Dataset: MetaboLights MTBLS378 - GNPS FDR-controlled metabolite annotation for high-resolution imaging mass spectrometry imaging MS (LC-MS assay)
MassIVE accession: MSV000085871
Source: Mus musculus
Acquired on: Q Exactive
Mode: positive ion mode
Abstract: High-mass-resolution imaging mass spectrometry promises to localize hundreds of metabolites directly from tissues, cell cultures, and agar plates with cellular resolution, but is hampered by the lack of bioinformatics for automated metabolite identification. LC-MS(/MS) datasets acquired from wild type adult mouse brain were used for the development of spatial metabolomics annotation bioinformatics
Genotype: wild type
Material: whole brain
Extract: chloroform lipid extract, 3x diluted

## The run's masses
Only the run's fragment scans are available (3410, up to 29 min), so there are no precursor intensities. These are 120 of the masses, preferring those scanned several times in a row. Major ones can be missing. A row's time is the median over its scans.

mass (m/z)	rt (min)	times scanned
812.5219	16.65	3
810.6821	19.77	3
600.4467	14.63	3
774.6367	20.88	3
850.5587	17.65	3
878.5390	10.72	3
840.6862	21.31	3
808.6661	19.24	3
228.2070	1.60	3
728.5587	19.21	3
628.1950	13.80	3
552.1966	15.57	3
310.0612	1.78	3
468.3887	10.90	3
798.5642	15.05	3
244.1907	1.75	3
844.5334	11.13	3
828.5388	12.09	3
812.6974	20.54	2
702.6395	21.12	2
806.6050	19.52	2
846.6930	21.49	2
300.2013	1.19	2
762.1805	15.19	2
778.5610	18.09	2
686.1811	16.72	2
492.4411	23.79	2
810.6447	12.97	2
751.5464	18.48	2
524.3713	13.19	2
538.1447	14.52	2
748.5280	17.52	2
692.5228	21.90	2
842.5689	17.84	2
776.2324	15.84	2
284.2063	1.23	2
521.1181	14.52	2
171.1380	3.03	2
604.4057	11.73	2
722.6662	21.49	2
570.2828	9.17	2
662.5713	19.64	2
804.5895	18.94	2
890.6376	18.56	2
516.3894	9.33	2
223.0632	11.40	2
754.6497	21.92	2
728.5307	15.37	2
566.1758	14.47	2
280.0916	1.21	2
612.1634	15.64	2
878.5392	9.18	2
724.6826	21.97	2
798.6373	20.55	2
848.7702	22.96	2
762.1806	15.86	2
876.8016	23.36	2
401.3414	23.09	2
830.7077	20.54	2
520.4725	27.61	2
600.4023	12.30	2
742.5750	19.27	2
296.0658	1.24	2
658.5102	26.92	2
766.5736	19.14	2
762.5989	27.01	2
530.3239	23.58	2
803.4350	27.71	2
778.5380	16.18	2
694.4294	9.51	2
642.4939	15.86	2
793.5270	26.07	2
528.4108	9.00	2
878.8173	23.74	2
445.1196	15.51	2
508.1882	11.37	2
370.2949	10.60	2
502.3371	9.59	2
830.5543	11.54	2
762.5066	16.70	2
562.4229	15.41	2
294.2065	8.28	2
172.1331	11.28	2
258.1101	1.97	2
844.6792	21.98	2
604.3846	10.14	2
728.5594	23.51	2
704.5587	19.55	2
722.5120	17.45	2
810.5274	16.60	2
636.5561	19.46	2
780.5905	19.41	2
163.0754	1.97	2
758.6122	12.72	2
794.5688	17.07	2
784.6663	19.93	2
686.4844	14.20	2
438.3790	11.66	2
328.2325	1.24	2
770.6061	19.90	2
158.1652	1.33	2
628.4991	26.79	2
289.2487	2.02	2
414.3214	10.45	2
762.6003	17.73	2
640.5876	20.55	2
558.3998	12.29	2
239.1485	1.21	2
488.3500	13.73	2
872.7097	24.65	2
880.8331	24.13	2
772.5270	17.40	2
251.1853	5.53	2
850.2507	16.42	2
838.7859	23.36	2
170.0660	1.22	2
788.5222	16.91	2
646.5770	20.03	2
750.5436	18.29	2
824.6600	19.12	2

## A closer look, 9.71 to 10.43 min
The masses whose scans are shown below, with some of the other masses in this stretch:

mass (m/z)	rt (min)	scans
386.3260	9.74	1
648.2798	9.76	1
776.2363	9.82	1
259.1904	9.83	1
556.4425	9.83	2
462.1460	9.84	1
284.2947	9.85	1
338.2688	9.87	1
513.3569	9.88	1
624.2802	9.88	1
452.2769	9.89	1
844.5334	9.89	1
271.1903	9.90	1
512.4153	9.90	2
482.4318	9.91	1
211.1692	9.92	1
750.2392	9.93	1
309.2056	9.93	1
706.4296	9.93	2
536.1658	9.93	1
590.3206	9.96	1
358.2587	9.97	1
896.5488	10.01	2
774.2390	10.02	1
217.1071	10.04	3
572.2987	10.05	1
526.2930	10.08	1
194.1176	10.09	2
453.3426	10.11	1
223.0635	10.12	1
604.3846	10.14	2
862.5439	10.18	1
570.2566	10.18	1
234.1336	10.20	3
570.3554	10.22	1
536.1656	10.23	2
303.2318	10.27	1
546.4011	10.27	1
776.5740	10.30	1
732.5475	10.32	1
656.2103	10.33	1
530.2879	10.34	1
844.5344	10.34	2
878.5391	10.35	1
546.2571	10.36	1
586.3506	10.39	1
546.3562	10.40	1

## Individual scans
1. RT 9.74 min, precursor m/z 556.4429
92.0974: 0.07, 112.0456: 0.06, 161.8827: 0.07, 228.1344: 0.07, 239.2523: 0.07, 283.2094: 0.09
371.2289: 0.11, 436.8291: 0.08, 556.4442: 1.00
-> Composition C28H62NO9+; not identified further. A better scan would help confirm this.

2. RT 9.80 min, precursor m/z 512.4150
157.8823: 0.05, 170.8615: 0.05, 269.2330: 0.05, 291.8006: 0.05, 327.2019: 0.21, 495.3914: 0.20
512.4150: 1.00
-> Best ion formula, uncertain: C26H58NO8+. A better scan would help confirm this.
Fragment ions: 327.2019 = C14H31O8+; 495.3914 = C26H55O8+ loss of NH3; 512.4150 = C26H58NO8+ precursor

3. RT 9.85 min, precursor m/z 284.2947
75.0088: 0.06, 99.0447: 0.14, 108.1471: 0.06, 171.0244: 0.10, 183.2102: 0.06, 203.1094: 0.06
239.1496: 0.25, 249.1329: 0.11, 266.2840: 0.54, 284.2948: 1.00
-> C18H38NO+; most likely C18H37NO as [M+H]+. No structure assigned.

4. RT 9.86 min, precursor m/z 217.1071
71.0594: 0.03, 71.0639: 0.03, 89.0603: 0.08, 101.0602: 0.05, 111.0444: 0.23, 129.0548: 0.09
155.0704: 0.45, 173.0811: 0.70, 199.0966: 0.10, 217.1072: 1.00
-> [M+H]+ of C10H16O5; best candidate, uncertain: Lactone G (AA-DEG), O=C1CCCCC(=O)OCCOCCO1. A better scan would help confirm this.
Fragment ions: 89.0603 = C4H9O2+; 101.0602 = C5H9O2+; 111.0444 = C6H7O2+; 129.0548 = C6H9O3+ loss of C4H8O2; 155.0704 = C8H11O3+ loss of C2H6O2; 173.0811 = C8H13O4+ loss of C2H4O; 199.0966 = C10H15O4+ loss of H2O; 217.1072 = C10H17O5+ precursor
Structure candidates for C10H16O5 [M+H]+, most likely first: 0.57 Lactone G (AA-DEG), O=C1CCCCC(=O)OCCOCCO1; 0.43 none of these

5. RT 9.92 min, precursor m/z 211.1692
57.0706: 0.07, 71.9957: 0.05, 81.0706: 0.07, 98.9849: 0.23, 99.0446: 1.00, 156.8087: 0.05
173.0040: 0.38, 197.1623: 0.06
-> A weak lead: FA 10:2 ester of propanol, C13H22O2, [M+H]+.
Fragment ions: 57.0706 = C4H9+; 81.0706 = C6H9+; 99.0446 = C5H7O2+

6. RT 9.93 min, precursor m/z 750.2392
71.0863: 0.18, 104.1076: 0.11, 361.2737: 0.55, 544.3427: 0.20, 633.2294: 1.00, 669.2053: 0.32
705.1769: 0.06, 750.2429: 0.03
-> By mass alone: 104.1076 C5H14NO+, 71.0863 C5H11+. No formula scored well. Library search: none.

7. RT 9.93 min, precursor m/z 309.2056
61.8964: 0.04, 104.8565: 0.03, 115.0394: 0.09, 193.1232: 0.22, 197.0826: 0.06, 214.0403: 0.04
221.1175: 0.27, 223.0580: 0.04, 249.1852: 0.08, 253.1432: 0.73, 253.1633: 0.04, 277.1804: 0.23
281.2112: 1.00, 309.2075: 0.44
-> Composition C18H29O4+; not identified further. A better scan would help confirm this.
Fragment ions: 115.0394 = C5H7O3+; 193.1232 = C12H17O2+; 197.0826 = C10H13O4+; 221.1175 = C13H17O3+ loss of C5H12O; 249.1852 = C16H25O2+ loss of C2H4O2; 253.1432 = C14H21O4+ loss of C4H8; 277.1804 = C17H25O3+ loss of CH4O; 281.2112 = C17H29O3+ loss of CO; 309.2075 = C18H29O4+ precursor

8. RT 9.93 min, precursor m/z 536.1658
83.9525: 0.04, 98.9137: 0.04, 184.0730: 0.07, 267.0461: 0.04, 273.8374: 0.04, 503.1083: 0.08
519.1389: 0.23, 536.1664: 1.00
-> Reads as siloxane background ion. A better scan would help confirm this.

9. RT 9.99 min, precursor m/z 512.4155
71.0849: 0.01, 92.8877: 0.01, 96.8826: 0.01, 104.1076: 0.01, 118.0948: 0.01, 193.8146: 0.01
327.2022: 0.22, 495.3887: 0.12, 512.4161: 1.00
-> C26H58NO8+; most likely C26H54O8 as [M+NH4]+. No structure assigned. A better scan would help confirm this.
Fragment ions: 71.0849 = C5H11+; 327.2022 = C14H31O8+; 495.3887 = C26H55O8+ loss of NH3; 512.4161 = C26H58NO8+ precursor
Structure candidates for C26H54O8 [M+NH4]+, most likely first: 0.34 Dodecylheptaglycol, CCCCCCCCCCCCOCCOCCOCCOCCOCCOCCOCCO; 0.66 none of these

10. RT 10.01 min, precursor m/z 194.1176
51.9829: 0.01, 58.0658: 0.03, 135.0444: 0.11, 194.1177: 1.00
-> C11H16NO2+; most likely C11H15NO2 as [M+H]+. No structure assigned.
Fragment ions: 58.0658 = C3H8N+; 135.0444 = C8H7O2+ loss of C3H9N; 194.1177 = C11H16NO2+ precursor
Structure candidates for C11H15NO2 [M+H]+, most likely first: 0.10 1,3-Benzodioxolylbutanamine, CCC(N)Cc1ccc2c(c1)OCO2; 0.07 CNC(C)Cc1cccc(C(=O)O)c1 (in silico); 0.06 3-[[ethyl(methyl)amino]methyl]benzoic acid, CCN(C)Cc1cccc(C(=O)O)c1; 0.77 none of these

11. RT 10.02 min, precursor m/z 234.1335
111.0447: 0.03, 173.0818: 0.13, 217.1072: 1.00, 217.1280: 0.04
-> [M+NH4]+ of C10H16O5: Lactone G (AA-DEG), O=C1CCCCC(=O)OCCOCCO1, or an isomer much like it.
Fragment ions: 173.0818 = C8H13O4+ loss of C2H7NO; 217.1072 = C10H17O5+ loss of NH3
Structure candidates for C10H16O5 [M+NH4]+, most likely first: 0.46 Lactone G (AA-DEG), O=C1CCCCC(=O)OCCOCCO1; 0.54 none of these

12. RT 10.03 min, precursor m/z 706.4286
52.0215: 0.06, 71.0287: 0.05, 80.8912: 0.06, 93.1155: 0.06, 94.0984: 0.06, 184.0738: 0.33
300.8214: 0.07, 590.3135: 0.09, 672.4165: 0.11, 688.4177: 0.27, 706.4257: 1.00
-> Best ion formula, uncertain: C35H65NO11P+.
Fragment ions: 184.0738 = C5H15NO4P+; 590.3135 = C28H49NO10P+; 688.4177 = C35H63NO10P+ loss of H2O; 706.4257 = C35H65NO11P+ precursor

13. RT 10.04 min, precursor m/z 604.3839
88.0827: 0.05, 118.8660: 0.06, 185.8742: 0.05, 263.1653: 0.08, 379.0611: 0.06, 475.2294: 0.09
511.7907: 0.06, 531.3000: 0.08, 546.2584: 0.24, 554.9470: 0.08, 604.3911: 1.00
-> Composition C34H54NO8+; not identified further. A better scan would help confirm this.

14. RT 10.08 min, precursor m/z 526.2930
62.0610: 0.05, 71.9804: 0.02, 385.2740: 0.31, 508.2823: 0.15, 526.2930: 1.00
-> A weak lead: LPE 22:6, C27H44NO7P, [M+H]+.
Fragment ions: 62.0610 = C2H8NO+; 385.2740 = C25H37O3+; 508.2823 = C27H43NO6P+ loss of H2O; 526.2930 = C27H45NO7P+ precursor

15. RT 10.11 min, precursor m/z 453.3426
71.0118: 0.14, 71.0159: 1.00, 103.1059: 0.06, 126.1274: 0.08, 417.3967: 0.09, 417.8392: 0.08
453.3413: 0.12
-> By mass alone: 126.1274 C8H16N+, 71.0118 C3H3O2+. No formula scored well. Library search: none.

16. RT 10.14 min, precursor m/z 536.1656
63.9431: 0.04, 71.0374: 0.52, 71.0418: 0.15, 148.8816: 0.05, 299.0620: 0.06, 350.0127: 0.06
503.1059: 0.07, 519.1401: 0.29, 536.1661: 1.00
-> Reads as siloxane background ion. A better scan would help confirm this.

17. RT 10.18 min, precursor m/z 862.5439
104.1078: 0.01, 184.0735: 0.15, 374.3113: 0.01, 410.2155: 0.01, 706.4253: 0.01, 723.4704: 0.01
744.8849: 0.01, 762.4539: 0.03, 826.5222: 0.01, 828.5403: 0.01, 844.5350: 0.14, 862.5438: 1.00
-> Neutral losses: H2O to 844.5350. By mass alone: 104.1078 C5H14NO+. No formula scored well. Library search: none.

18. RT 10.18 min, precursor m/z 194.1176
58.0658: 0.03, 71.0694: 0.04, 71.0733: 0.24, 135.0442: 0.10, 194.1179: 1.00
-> Composition C11H16NO2+; not identified further.
Fragment ions: 58.0658 = C3H8N+; 135.0442 = C8H7O2+ loss of C3H9N; 194.1179 = C11H16NO2+ precursor
Structure candidates, most likely first: 0.13 trimethyl-(2-oxo-2-phenoxyethyl)azanium, C[N+](C)(C)CC(=O)Oc1ccccc1 as [M]+; 0.04 benzoyloxymethyl(trimethyl)azanium, C[N+](C)(C)COC(=O)c1ccccc1 as [M]+; 0.03 1,3-Benzodioxolylbutanamine, CCC(N)Cc1ccc2c(c1)OCO2 as [M+H]+; 0.80 none of these

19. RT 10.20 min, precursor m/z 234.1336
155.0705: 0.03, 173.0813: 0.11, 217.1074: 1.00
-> Composition C10H20NO5+; not identified further.
Fragment ions: 173.0813 = C8H13O4+ loss of C2H7NO; 217.1074 = C10H17O5+ loss of NH3

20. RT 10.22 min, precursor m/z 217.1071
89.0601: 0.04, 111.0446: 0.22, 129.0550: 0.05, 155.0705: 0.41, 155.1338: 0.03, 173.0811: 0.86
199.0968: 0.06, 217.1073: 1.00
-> Composition C10H17O5+; not identified further.
Fragment ions: 89.0601 = C4H9O2+; 111.0446 = C6H7O2+; 129.0550 = C6H9O3+ loss of C4H8O2; 155.0705 = C8H11O3+ loss of C2H6O2; 173.0811 = C8H13O4+ loss of C2H4O; 199.0968 = C10H15O4+ loss of H2O; 217.1073 = C10H17O5+ precursor

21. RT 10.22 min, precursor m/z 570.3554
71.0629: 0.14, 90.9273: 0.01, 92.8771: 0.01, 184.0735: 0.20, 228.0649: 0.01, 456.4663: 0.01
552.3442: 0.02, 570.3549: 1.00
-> Best ion formula, uncertain: C30H53NO7P+. Likely class: Glycerophospholipids.
Fragment ions: 184.0735 = C5H15NO4P+; 552.3442 = C30H51NO6P+ loss of H2O; 570.3549 = C30H53NO7P+ precursor

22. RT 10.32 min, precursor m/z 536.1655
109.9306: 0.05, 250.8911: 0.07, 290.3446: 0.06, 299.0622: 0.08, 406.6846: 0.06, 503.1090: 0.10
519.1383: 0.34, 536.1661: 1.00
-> Reads as siloxane background ion. A better scan would help confirm this.

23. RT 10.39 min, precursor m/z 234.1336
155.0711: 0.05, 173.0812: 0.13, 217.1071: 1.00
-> [M+NH4]+ of C10H16O5: Lactone G (AA-DEG), O=C1CCCCC(=O)OCCOCCO1, or an isomer much like it.
Fragment ions: 155.0711 = C8H11O3+; 173.0812 = C8H13O4+ loss of C2H7NO; 217.1071 = C10H17O5+ loss of NH3
Structure candidates for C10H16O5 [M+NH4]+, most likely first: 0.46 Lactone G (AA-DEG), O=C1CCCCC(=O)OCCOCCO1; 0.54 none of these

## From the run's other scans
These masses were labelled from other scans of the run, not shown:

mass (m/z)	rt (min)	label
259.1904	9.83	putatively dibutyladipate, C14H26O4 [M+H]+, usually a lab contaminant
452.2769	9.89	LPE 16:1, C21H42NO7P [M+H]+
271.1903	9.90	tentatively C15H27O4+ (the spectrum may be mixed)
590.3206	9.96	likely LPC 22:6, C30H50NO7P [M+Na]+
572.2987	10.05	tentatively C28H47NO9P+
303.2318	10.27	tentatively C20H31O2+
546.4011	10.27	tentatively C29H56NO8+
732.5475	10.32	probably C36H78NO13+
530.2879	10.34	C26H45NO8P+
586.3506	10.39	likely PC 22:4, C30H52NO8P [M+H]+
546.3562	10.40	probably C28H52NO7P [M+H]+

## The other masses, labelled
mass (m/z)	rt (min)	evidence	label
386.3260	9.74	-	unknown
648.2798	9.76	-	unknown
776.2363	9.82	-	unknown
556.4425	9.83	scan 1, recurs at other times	probably C28H62NO9+ (perhaps background, or a peak's tail)
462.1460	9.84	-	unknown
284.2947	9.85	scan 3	probably C18H37NO [M+H]+
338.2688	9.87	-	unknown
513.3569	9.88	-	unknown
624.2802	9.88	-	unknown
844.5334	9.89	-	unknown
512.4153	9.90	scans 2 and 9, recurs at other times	probably C26H54O8 [M+NH4]+ (perhaps background, or a peak's tail)
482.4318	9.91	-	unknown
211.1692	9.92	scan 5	tentatively FA 10:2 ester of propanol, C13H22O2 [M+H]+
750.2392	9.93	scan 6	unknown
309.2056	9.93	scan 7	probably C18H29O4+
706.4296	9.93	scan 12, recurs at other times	tentatively C35H65NO11P+ (perhaps background, or a peak's tail)
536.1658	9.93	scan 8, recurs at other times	probably a siloxane background ion (perhaps background, or a peak's tail)
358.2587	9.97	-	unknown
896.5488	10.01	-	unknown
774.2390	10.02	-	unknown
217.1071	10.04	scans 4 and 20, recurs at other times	tentatively Lactone G (AA-DEG), C10H16O5 [M+H]+, usually a lab contaminant (perhaps background, or a peak's tail)
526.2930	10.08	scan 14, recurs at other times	tentatively LPE 22:6, C27H44NO7P [M+H]+ (perhaps background, or a peak's tail)
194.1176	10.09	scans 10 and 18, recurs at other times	probably C11H15NO2 [M+H]+ (perhaps background, or a peak's tail)
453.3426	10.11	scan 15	unknown
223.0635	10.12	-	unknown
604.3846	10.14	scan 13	probably C34H54NO8+
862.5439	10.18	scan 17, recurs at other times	unknown (perhaps background, or a peak's tail)
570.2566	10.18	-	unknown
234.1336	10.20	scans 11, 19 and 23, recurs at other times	Lactone G (AA-DEG) or an isomer, C10H16O5 [M+NH4]+, usually a lab contaminant (perhaps background, or a peak's tail)
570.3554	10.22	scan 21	tentatively C30H53NO7P+
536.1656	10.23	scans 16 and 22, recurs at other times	probably a siloxane background ion (perhaps background, or a peak's tail)
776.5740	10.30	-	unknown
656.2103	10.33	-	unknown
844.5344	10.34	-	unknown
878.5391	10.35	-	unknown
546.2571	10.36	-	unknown